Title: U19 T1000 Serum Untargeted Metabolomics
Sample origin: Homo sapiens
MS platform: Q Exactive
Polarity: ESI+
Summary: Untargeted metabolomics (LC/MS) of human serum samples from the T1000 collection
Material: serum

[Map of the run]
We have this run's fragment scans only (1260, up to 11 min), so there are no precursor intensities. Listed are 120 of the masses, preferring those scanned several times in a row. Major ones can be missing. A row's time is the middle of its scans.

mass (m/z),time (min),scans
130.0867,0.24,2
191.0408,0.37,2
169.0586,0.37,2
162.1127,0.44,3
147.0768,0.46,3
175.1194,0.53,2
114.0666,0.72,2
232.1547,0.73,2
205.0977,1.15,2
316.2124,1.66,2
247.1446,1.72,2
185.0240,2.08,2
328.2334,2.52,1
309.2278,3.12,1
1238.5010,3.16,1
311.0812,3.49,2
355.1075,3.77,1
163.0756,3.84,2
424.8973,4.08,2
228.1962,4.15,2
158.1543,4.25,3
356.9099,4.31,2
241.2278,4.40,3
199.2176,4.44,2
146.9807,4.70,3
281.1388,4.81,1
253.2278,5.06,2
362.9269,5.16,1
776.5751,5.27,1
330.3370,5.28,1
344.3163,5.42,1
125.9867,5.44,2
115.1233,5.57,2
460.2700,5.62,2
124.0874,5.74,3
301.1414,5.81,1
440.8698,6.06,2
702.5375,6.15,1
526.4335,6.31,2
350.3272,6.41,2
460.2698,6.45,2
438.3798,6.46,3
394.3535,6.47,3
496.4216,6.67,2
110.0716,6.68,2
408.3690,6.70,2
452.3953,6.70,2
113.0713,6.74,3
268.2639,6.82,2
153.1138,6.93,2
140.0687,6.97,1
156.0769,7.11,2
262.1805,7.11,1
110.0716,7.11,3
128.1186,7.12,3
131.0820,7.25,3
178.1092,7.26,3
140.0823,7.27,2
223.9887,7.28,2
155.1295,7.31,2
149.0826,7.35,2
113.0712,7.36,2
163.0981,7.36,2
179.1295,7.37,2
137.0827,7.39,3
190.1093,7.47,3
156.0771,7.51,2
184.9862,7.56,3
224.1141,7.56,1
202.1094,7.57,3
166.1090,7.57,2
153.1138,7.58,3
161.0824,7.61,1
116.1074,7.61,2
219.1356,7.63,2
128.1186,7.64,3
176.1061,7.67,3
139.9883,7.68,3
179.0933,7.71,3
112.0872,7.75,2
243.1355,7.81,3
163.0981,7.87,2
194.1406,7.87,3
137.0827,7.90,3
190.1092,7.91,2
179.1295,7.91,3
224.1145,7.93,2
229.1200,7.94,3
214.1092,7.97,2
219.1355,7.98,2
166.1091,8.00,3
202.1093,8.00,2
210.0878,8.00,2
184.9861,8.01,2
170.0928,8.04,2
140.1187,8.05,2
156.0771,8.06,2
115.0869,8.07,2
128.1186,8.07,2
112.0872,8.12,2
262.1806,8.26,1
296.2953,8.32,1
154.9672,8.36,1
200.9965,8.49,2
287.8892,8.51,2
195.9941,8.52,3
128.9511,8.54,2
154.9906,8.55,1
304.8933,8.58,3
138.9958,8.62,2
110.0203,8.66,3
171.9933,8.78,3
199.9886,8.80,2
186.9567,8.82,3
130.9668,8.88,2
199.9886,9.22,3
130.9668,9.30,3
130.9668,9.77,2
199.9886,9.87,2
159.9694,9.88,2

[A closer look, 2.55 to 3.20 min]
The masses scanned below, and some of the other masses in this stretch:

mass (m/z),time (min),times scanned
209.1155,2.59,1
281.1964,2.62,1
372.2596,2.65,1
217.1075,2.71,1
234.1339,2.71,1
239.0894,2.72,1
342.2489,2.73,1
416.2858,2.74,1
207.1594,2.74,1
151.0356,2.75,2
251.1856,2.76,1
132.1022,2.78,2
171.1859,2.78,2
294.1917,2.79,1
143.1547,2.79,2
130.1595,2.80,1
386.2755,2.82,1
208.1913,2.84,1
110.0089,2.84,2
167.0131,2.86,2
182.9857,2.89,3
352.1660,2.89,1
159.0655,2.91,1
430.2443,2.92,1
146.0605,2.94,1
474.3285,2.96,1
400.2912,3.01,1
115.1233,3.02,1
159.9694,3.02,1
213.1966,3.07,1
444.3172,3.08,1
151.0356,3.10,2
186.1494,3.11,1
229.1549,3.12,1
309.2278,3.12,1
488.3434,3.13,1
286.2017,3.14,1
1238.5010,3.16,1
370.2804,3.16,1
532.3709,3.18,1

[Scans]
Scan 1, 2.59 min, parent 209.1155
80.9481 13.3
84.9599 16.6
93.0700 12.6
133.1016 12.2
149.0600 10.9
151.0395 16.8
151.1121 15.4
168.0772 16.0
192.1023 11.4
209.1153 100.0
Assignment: Best ion formula, uncertain: C10H18NaO3+. The call may need more than this one scan.

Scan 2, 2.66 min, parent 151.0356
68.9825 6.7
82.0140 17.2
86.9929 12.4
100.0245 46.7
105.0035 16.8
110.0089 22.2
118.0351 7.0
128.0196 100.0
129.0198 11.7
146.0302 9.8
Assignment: Reads as magnesium adduct ion (MgC5H7N2O2+). Estimated probability 0.79.

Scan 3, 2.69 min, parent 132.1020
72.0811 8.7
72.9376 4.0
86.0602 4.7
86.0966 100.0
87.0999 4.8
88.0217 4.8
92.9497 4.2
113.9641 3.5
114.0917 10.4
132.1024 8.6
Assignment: [M+H]+ of C6H13NO2; a weak lead is Leucine, CC(C)CC(N)C(=O)O or something close to it. Estimated probability 0.58. Class: Carboxylic acids and derivatives.
Assigned peaks:
  72.0811 = C4H10N+ (loss of C2H4O2)
  86.0602 = C4H8NO+ (loss of C2H6O)
  86.0966 = C5H12N+ (loss of CH2O2)
  114.0917 = C6H12NO+ (loss of H2O)
  132.1024 = C6H14NO2+ precursor

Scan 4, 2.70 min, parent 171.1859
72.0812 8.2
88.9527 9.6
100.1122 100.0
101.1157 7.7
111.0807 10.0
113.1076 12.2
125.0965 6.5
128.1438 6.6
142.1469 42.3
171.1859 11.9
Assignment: C10H23N2+; most likely C10H22N2 as [M+H]+. No structure assigned. Estimated probability 0.75.
Assigned peaks:
  72.0812 = C4H10N+ (loss of C6H13N)
  100.1122 = C6H14N+ (loss of C4H9N)
  113.1076 = C6H13N2+ (loss of C4H10)
  128.1438 = C8H18N+ (loss of C2H5N)
  171.1859 = C10H23N2+ precursor

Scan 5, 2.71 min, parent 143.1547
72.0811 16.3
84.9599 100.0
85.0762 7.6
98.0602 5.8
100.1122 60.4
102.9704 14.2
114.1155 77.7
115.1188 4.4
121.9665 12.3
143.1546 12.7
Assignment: C8H19N2+; most likely C8H18N2 as [M+H]+. No structure assigned. Estimated probability 0.75.
Assigned peaks:
  72.0811 = C4H10N+ (loss of C4H9N)
  85.0762 = C4H9N2+ (loss of C4H10)
  100.1122 = C6H14N+ (loss of C2H5N)
  143.1546 = C8H19N2+ precursor

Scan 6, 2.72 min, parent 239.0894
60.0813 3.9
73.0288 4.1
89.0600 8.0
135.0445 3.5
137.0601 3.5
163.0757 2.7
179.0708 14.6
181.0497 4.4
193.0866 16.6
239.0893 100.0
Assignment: Composition C10H16NaO5+; not identified further. Another ion of the same compound would help confirm this. Estimated probability 0.93.
Assigned peaks:
  73.0288 = C3H5O2+
  89.0600 = C4H9O2+
  135.0445 = C8H7O2+
  137.0601 = C8H9O2+
  163.0757 = C10H11O2+
  179.0708 = C10H11O3+
  239.0893 = C10H16NaO5+ precursor

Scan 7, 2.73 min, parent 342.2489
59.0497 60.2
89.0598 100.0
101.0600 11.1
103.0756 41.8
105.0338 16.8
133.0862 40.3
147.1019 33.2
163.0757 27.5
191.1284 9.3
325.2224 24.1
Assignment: C15H36NO7+; most likely C15H32O7 as [M+NH4]+. No structure assigned. Estimated probability 0.97. Class: Organooxygen compounds.
Assigned peaks:
  59.0497 = C3H7O+
  89.0598 = C4H9O2+
  101.0600 = C5H9O2+
  103.0756 = C5H11O2+
  105.0338 = C7H5O+
  133.0862 = C6H13O3+
  147.1019 = C7H15O3+
  163.0757 = C10H11O2+
  325.2224 = C15H33O7+ (loss of NH3)
Structure candidates for C15H32O7 [M+NH4]+, most likely first:
  CCOCCOCCOCCOCCOCCOCCOC, p=0.11
  COCCOCCCOCCOCCOCCOCCOC (in silico), p=0.08
  OCCCOCCCOCCCOCCOCCOCCO (in silico), p=0.03
  not listed, p=0.78

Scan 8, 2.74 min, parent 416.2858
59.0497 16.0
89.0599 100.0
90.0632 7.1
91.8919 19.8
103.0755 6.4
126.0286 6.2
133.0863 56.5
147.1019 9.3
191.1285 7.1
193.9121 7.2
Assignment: Tentatively 3,6,9,12,15,18,21,24-octaoxahexacosan-1-ol, CCOCCOCCOCCOCCOCCOCCOCCOCCO (C18H38O9, [M+NH4]+). Estimated probability 0.69. Class: Organooxygen compounds. This scan alone may not settle the call.
Assigned peaks:
  59.0497 = C3H7O+
  89.0599 = C4H9O2+
  103.0755 = C5H11O2+
  133.0863 = C6H13O3+
  147.1019 = C7H15O3+
  191.1285 = C9H19O4+
Structure candidates for C18H38O9 [M+NH4]+, most likely first:
  3,6,9,12,15,18,21,24-octaoxahexacosan-1-ol, CCOCCOCCOCCOCCOCCOCCOCCOCCO, p=0.69
  not listed, p=0.31

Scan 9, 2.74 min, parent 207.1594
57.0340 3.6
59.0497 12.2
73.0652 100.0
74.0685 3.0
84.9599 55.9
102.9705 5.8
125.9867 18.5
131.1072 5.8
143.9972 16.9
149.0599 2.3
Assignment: C10H23O4+; most likely C10H22O4 as [M+H]+. No structure assigned. Estimated probability 0.96. Class: Organooxygen compounds.
Assigned peaks:
  59.0497 = C3H7O+
  73.0652 = C4H9O+
  131.1072 = C7H15O2+ (loss of C3H8O2)
Structure candidates for C10H22O4 [M+H]+, most likely first:
  COCC(C)OCC(C)OCC(C)O, p=0.48
  2-[2-(2-methoxypropoxy)propoxy]propan-1-ol, COC(C)COC(C)COC(C)CO, p=0.11
  2-[1-(1-methoxypropan-2-yloxy)propan-2-yloxy]propan-1-ol, COCC(C)OCC(C)OC(C)CO, p=0.04
  1-[1-(2-methoxypropoxy)propan-2-yloxy]propan-2-ol, COC(C)COCC(C)OCC(C)O, p=0.04
  not listed, p=0.33

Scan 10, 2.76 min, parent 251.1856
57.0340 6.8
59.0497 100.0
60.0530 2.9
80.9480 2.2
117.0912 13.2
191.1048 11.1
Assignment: Tentatively Tetrapropylene glycol, CC(O)COC(C)COC(C)COC(C)CO (C12H26O5, [M+H]+). Estimated probability 0.52. Class: Organooxygen compounds.
Assigned peaks:
  57.0340 = C3H5O+
  59.0497 = C3H7O+
  117.0912 = C6H13O2+
Structure candidates for C12H26O5 [M+H]+, most likely first:
  Tetrapropylene glycol, CC(O)COC(C)COC(C)COC(C)CO, p=0.52
  CC(O)COC(C)COCC(C)OCC(C)O, p=0.05
  1-[2-[2-(2-hydroxypropoxy)propoxy]propoxy]propan-2-ol, CC(O)COCC(C)OCC(C)OCC(C)O, p=0.05
  CC(O)COCC(C)OC(C)COCC(C)O, p=0.05
  not listed, p=0.33

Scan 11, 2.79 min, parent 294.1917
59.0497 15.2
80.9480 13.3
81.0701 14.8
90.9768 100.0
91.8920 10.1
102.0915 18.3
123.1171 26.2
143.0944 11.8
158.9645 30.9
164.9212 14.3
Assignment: Reads as inorganic or metal-containing ion. This scan alone may not settle the call. Estimated probability 0.78.

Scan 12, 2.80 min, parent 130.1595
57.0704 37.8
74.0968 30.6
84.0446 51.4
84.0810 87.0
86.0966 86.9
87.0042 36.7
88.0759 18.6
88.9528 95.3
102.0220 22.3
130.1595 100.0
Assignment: Best ion formula, uncertain: C8H20N+. This scan alone may not settle the call.

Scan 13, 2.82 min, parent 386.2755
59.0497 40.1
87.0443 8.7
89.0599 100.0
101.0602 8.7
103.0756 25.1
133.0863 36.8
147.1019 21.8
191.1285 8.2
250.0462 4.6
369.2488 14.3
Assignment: C17H40NO8+; most likely C17H36O8 as [M+NH4]+. No structure assigned. Estimated probability 0.98. Class: Organooxygen compounds.
Assigned peaks:
  59.0497 = C3H7O+
  87.0443 = C4H7O2+
  89.0599 = C4H9O2+
  101.0602 = C5H9O2+
  103.0756 = C5H11O2+
  133.0863 = C6H13O3+
  147.1019 = C7H15O3+
  191.1285 = C9H19O4+
  369.2488 = C17H37O8+ (loss of NH3)

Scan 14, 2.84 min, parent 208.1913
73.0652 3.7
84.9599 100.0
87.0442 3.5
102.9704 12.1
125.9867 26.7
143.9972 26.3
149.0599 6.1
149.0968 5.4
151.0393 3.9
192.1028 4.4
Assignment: Best ion formula, uncertain: C10H26NO3+. The call may need more than this one scan. Much of the strong signal is not assigned to this ion.

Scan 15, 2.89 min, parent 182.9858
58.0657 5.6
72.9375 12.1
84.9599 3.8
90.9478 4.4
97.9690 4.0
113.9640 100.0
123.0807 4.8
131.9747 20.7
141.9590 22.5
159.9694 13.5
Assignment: Reads as inorganic or metal-containing ion. Estimated probability 0.80.

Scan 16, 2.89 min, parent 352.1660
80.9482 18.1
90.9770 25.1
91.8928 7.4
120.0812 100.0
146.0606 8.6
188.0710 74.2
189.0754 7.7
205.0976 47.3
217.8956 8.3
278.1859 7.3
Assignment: [M+H]+ of C20H21N3O3: H-phe-trp-oh, NC(Cc1ccccc1)C(=O)NC(Cc1c[nH]c2ccccc12)C(=O)O, or an isomer much like it. Estimated probability 0.97. Class: Carboxylic acids and derivatives.
Assigned peaks:
  120.0812 = C8H10N+
  146.0606 = C9H8NO+
  188.0710 = C11H10NO2+
  205.0976 = C11H13N2O2+

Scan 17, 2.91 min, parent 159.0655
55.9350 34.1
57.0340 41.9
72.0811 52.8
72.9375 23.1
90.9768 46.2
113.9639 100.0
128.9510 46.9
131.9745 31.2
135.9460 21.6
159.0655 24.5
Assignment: By mass alone: 57.0340 C3H5O+. Formula: undetermined. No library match.

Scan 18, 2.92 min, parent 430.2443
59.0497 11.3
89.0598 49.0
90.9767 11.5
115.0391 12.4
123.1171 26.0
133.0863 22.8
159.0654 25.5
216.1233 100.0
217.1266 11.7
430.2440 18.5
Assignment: Tentatively COC(=O)CCC(=O)OCCN1C(C)(C)CC(OC(=O)CCC(=O)OC)CC1(C)C (C21H35NO8, [M+H]+). Estimated probability 0.66.
Assigned peaks:
  59.0497 = C3H7O+
  89.0598 = C4H9O2+
  115.0391 = C5H7O3+
  123.1171 = C9H15+
  133.0863 = C6H13O3+
  159.0654 = C7H11O4+
  216.1233 = C10H18NO4+
  430.2440 = C21H36NO8+ precursor
Structure candidates for C21H35NO8 [M+H]+, most likely first:
  COC(=O)CCC(=O)OCCN1C(C)(C)CC(OC(=O)CCC(=O)OC)CC1(C)C, p=0.66
  not listed, p=0.34

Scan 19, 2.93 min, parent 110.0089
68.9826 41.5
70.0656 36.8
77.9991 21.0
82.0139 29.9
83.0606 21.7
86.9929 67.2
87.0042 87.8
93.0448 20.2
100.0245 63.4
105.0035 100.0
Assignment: Reads as magnesium adduct ion (MgC3H4NO2+). Estimated probability 0.78.

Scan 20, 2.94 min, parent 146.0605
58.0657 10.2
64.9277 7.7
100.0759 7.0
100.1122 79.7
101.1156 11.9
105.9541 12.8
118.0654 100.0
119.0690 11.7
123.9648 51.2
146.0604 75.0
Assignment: Composition C9H8NO+; not identified further.

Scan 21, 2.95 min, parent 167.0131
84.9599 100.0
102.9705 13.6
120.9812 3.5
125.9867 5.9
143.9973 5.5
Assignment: Reads as inorganic or metal-containing ion. Estimated probability 0.80.

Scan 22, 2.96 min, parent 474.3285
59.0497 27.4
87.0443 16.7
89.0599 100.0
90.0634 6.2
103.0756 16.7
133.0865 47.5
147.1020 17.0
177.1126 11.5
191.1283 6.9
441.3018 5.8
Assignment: C21H48NO10+; most likely C21H44O10 as [M+NH4]+. No structure assigned. Estimated probability 0.98. Class: Organooxygen compounds.
Assigned peaks:
  59.0497 = C3H7O+
  87.0443 = C4H7O2+
  89.0599 = C4H9O2+
  103.0756 = C5H11O2+
  133.0865 = C6H13O3+
  147.1020 = C7H15O3+
  177.1126 = C8H17O4+
  191.1283 = C9H19O4+
Structure candidates for C21H44O10 [M+NH4]+, most likely first:
  CCOCCOCCOCCOCCOCCOCCOCCOCCOCCOC, p=0.12
  not listed, p=0.88

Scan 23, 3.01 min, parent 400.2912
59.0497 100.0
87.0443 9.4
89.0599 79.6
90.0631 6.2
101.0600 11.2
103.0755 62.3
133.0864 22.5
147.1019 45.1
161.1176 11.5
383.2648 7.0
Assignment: C18H42NO8+; most likely C18H38O8 as [M+NH4]+. No structure assigned. Estimated probability 0.99. Class: Organooxygen compounds.
Assigned peaks:
  59.0497 = C3H7O+
  87.0443 = C4H7O2+
  89.0599 = C4H9O2+
  101.0600 = C5H9O2+
  103.0755 = C5H11O2+
  133.0864 = C6H13O3+
  147.1019 = C7H15O3+
  161.1176 = C8H17O3+
  383.2648 = C18H39O8+ (loss of NH3)

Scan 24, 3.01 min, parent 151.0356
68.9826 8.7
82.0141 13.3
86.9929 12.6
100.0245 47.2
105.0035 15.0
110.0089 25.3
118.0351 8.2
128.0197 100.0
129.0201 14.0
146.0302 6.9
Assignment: Reads as magnesium adduct ion (MgC5H7N2O2+). Estimated probability 0.79.

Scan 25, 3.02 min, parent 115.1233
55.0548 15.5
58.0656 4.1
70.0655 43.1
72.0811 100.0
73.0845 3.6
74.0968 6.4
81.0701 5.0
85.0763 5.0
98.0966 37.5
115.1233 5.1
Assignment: C6H15N2+; most likely C6H14N2 as [M+H]+. No structure assigned. Estimated probability 0.93.
Assigned peaks:
  55.0548 = C4H7+ (loss of C2H8N2)
  58.0656 = C3H8N+ (loss of C3H7N)
  70.0655 = C4H8N+ (loss of C2H7N)
  72.0811 = C4H10N+ (loss of C2H5N)
  74.0968 = C4H12N+ (loss of C2H3N)
  85.0763 = C4H9N2+ (loss of C2H6)
  98.0966 = C6H12N+ (loss of NH3)
  115.1233 = C6H15N2+ precursor
Structure candidates for C6H14N2 [M+H]+, most likely first:
  2-(butylideneamino)ethanamine, CCCC=NCCN, p=0.12
  2,3-dimethylpiperazine, CC1NCCNC1C, p=0.03
  not listed, p=0.85

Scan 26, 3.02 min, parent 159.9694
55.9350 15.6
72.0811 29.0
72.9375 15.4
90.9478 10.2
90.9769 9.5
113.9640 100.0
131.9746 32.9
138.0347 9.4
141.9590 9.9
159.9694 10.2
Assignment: Reads as inorganic or metal-containing ion. Estimated probability 0.80.

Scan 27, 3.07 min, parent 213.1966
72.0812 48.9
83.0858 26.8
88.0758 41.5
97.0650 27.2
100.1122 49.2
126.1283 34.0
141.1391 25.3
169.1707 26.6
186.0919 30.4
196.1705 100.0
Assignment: Best ion formula, uncertain: C12H25N2O+. Estimated probability 0.81.
Assigned peaks:
  72.0812 = C4H10N+
  83.0858 = C6H11+
  88.0758 = C4H10NO+
  97.0650 = C6H9O+
  100.1122 = C6H14N+
  126.1283 = C8H16N+ (loss of C4H9NO)
  141.1391 = C8H17N2+ (loss of C4H8O)
  169.1707 = C10H21N2+ (loss of C2H4O)
  196.1705 = C12H22NO+ (loss of NH3)

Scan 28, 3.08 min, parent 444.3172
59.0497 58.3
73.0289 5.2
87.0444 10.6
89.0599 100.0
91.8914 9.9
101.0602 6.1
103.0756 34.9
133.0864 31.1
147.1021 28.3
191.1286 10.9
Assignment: C20H46NO9+; most likely C20H42O9 as [M+NH4]+. No structure assigned. Estimated probability 0.97. Class: Organooxygen compounds.
Assigned peaks:
  59.0497 = C3H7O+
  73.0289 = C3H5O2+
  87.0444 = C4H7O2+
  89.0599 = C4H9O2+
  101.0602 = C5H9O2+
  103.0756 = C5H11O2+
  133.0864 = C6H13O3+
  147.1021 = C7H15O3+
  191.1286 = C9H19O4+

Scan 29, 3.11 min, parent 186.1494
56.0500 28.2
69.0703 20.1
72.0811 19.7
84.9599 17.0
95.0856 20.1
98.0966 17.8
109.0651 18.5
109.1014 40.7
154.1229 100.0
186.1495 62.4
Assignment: C10H20NO2+; most likely C10H19NO2 as [M+H]+. No structure assigned. Estimated probability 0.91.
Assigned peaks:
  56.0500 = C3H6N+
  69.0703 = C5H9+
  72.0811 = C4H10N+
  95.0856 = C7H11+ (loss of C3H9NO2)
  98.0966 = C6H12N+ (loss of C4H8O2)
  109.0651 = C7H9O+
  109.1014 = C8H13+ (loss of C2H7NO2)
  154.1229 = C9H16NO+ (loss of CH4O)
  186.1495 = C10H20NO2+ precursor
Structure candidates for C10H19NO2 [M+H]+, most likely first:
  methyl 2-[1-(aminomethyl)cyclohexyl]acetate, COC(=O)CC1(CN)CCCCC1, p=0.12
  not listed, p=0.88

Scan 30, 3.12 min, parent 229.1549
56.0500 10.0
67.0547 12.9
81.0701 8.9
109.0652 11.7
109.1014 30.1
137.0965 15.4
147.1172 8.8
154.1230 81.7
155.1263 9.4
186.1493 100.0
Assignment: Composition C11H21N2O3+; not identified further. Estimated probability 0.91.
Assigned peaks:
  56.0500 = C3H6N+
  67.0547 = C5H7+
  81.0701 = C6H9+
  109.0652 = C7H9O+
  109.1014 = C8H13+
  137.0965 = C9H13O+ (loss of C2H8N2O2)
  154.1230 = C9H16NO+ (loss of C2H5NO2)
  186.1493 = C10H20NO2+ (loss of HNCO)
Structure candidates for C11H20N2O3 [M+H]+, most likely first:
  Desthiobiotin methyl ester, COC(=O)CCCCCC1NC(=O)NC1C, p=0.30
  not listed, p=0.70

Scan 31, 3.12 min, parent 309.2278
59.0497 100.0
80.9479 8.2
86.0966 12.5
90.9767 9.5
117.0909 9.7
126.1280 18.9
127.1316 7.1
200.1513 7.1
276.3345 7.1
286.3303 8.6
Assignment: By mass alone: 126.1280 C8H16N+, 117.0909 C6H13O2+, 86.0966 C5H12N+, 59.0497 C3H7O+. Formula: undetermined. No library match.

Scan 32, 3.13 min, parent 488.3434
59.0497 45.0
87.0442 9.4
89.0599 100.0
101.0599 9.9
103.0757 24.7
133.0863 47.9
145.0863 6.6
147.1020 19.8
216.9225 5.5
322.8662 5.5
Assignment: C22H50NO10+; most likely C22H46O10 as [M+NH4]+. No structure assigned. Estimated probability 0.98. Class: Organooxygen compounds.
Assigned peaks:
  59.0497 = C3H7O+
  87.0442 = C4H7O2+
  89.0599 = C4H9O2+
  101.0599 = C5H9O2+
  103.0757 = C5H11O2+
  133.0863 = C6H13O3+
  145.0863 = C7H13O3+
  147.1020 = C7H15O3+
Structure candidates for C22H46O10 [M+NH4]+, most likely first:
  CCCOCCOCCOCCOCCOCCOCCOCCOCCOCCOC, p=0.28
  COCCOCCOCCOCCOCCOCCOCCOCCOCCOC(C)C, p=0.11
  not listed, p=0.61

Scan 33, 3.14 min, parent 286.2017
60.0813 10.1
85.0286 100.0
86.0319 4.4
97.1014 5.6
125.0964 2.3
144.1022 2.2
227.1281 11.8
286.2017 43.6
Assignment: Composition C15H28NO4+; not identified further. Estimated probability 1.00. Class: Fatty Acyls.
Assigned peaks:
  60.0813 = C3H10N+
  85.0286 = C4H5O2+
  97.1014 = C7H13+
  227.1281 = C12H19O4+ (loss of C3H9N)
  286.2017 = C15H28NO4+ precursor

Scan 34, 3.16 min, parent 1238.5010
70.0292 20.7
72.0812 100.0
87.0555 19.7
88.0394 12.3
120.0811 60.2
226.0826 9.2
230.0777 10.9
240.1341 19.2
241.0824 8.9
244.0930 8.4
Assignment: By mass alone: 120.0811 C8H10N+, 88.0394 C3H6NO2+, 87.0555 C3H7N2O+, 72.0812 C4H10N+, 70.0292 C3H4NO+. Formula: undetermined. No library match.

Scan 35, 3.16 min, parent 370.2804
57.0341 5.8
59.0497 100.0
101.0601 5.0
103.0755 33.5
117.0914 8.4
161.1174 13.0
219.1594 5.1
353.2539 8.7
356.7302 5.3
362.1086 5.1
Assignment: C17H40NO7+; most likely C17H36O7 as [M+NH4]+. No structure assigned. Estimated probability 0.97. Class: Organooxygen compounds.
Assigned peaks:
  57.0341 = C3H5O+
  59.0497 = C3H7O+
  101.0601 = C5H9O2+
  103.0755 = C5H11O2+
  117.0914 = C6H13O2+
  161.1174 = C8H17O3+
  353.2539 = C17H37O7+ (loss of NH3)
Structure candidates for C17H36O7 [M+NH4]+, most likely first:
  CC(O)COC(C)COC(C)COC(C)COC(C)COCCO (in silico), p=0.10
  CC(CO)OCC(C)OCC(C)OCC(C)OCC(C)OCCO (in silico), p=0.03
  not listed, p=0.87

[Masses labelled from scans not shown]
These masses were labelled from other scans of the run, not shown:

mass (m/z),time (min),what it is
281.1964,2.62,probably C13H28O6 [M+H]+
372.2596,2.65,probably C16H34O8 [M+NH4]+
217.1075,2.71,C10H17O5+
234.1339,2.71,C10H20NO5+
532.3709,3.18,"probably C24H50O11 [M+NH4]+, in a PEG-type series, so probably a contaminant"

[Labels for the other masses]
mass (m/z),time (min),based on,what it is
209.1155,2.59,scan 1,tentatively C10H18NaO3+
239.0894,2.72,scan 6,probably C10H16NaO5+
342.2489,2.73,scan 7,probably C15H32O7 [M+NH4]+
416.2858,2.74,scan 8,"tentatively 3,6,9,12,15,18,21,24-octaoxahexacosan-1-ol, C18H38O9 [M+NH4]+, usually a lab contaminant"
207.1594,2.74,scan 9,probably C10H22O4 [M+H]+
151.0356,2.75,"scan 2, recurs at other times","probably a magnesium adduct ion (perhaps background, or a peak's tail)"
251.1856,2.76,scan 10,"tentatively Tetrapropylene glycol, C12H26O5 [M+H]+, usually a lab contaminant"
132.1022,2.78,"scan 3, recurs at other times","tentatively Leucine or an isomer, C6H13NO2 [M+H]+ (perhaps background, or a peak's tail)"
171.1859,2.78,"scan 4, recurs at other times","probably C10H22N2 [M+H]+ (perhaps background, or a peak's tail)"
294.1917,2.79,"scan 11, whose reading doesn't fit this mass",unlabelled
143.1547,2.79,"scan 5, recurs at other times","probably C8H18N2 [M+H]+ (perhaps background, or a peak's tail)"
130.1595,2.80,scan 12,tentatively C8H20N+
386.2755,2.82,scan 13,probably C17H36O8 [M+NH4]+
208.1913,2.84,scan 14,tentatively C10H26NO3+ (the spectrum may be mixed)
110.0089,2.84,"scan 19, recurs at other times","probably a magnesium adduct ion (perhaps background, or a peak's tail)"
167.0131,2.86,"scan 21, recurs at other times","probably an inorganic or metal-containing ion (perhaps background, or a peak's tail)"
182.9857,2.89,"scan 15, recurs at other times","probably an inorganic or metal-containing ion (perhaps background, or a peak's tail)"
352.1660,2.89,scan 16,"H-phe-trp-oh or an isomer, C20H21N3O3 [M+H]+"
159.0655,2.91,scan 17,unlabelled
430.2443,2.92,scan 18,"tentatively COC(=O)CCC(=O)OCCN1C(C)(C)CC(OC(=O)CCC(=O)OC)CC1(C)C, C21H35NO8 [M+H]+, usually a lab contaminant"
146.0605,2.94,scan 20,probably C9H8NO+
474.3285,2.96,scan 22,probably C21H44O10 [M+NH4]+
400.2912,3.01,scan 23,"probably C18H38O8 [M+NH4]+, in a PEG-type series, so probably a contaminant"
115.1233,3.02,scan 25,probably C6H14N2 [M+H]+
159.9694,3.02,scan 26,probably an inorganic or metal-containing ion
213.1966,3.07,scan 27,tentatively C12H25N2O+
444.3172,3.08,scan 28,"probably C20H42O9 [M+NH4]+, in a PEG-type series, so probably a contaminant"
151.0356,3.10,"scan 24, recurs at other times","probably a magnesium adduct ion (perhaps background, or a peak's tail)"
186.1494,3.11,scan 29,probably C10H19NO2 [M+H]+
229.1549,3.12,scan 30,C11H21N2O3+
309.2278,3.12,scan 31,unlabelled
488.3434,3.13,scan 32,"probably C22H46O10 [M+NH4]+, in a PEG-type series, so probably a contaminant"
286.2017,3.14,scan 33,C15H28NO4+
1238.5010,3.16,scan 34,unlabelled
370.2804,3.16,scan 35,probably C17H36O7 [M+NH4]+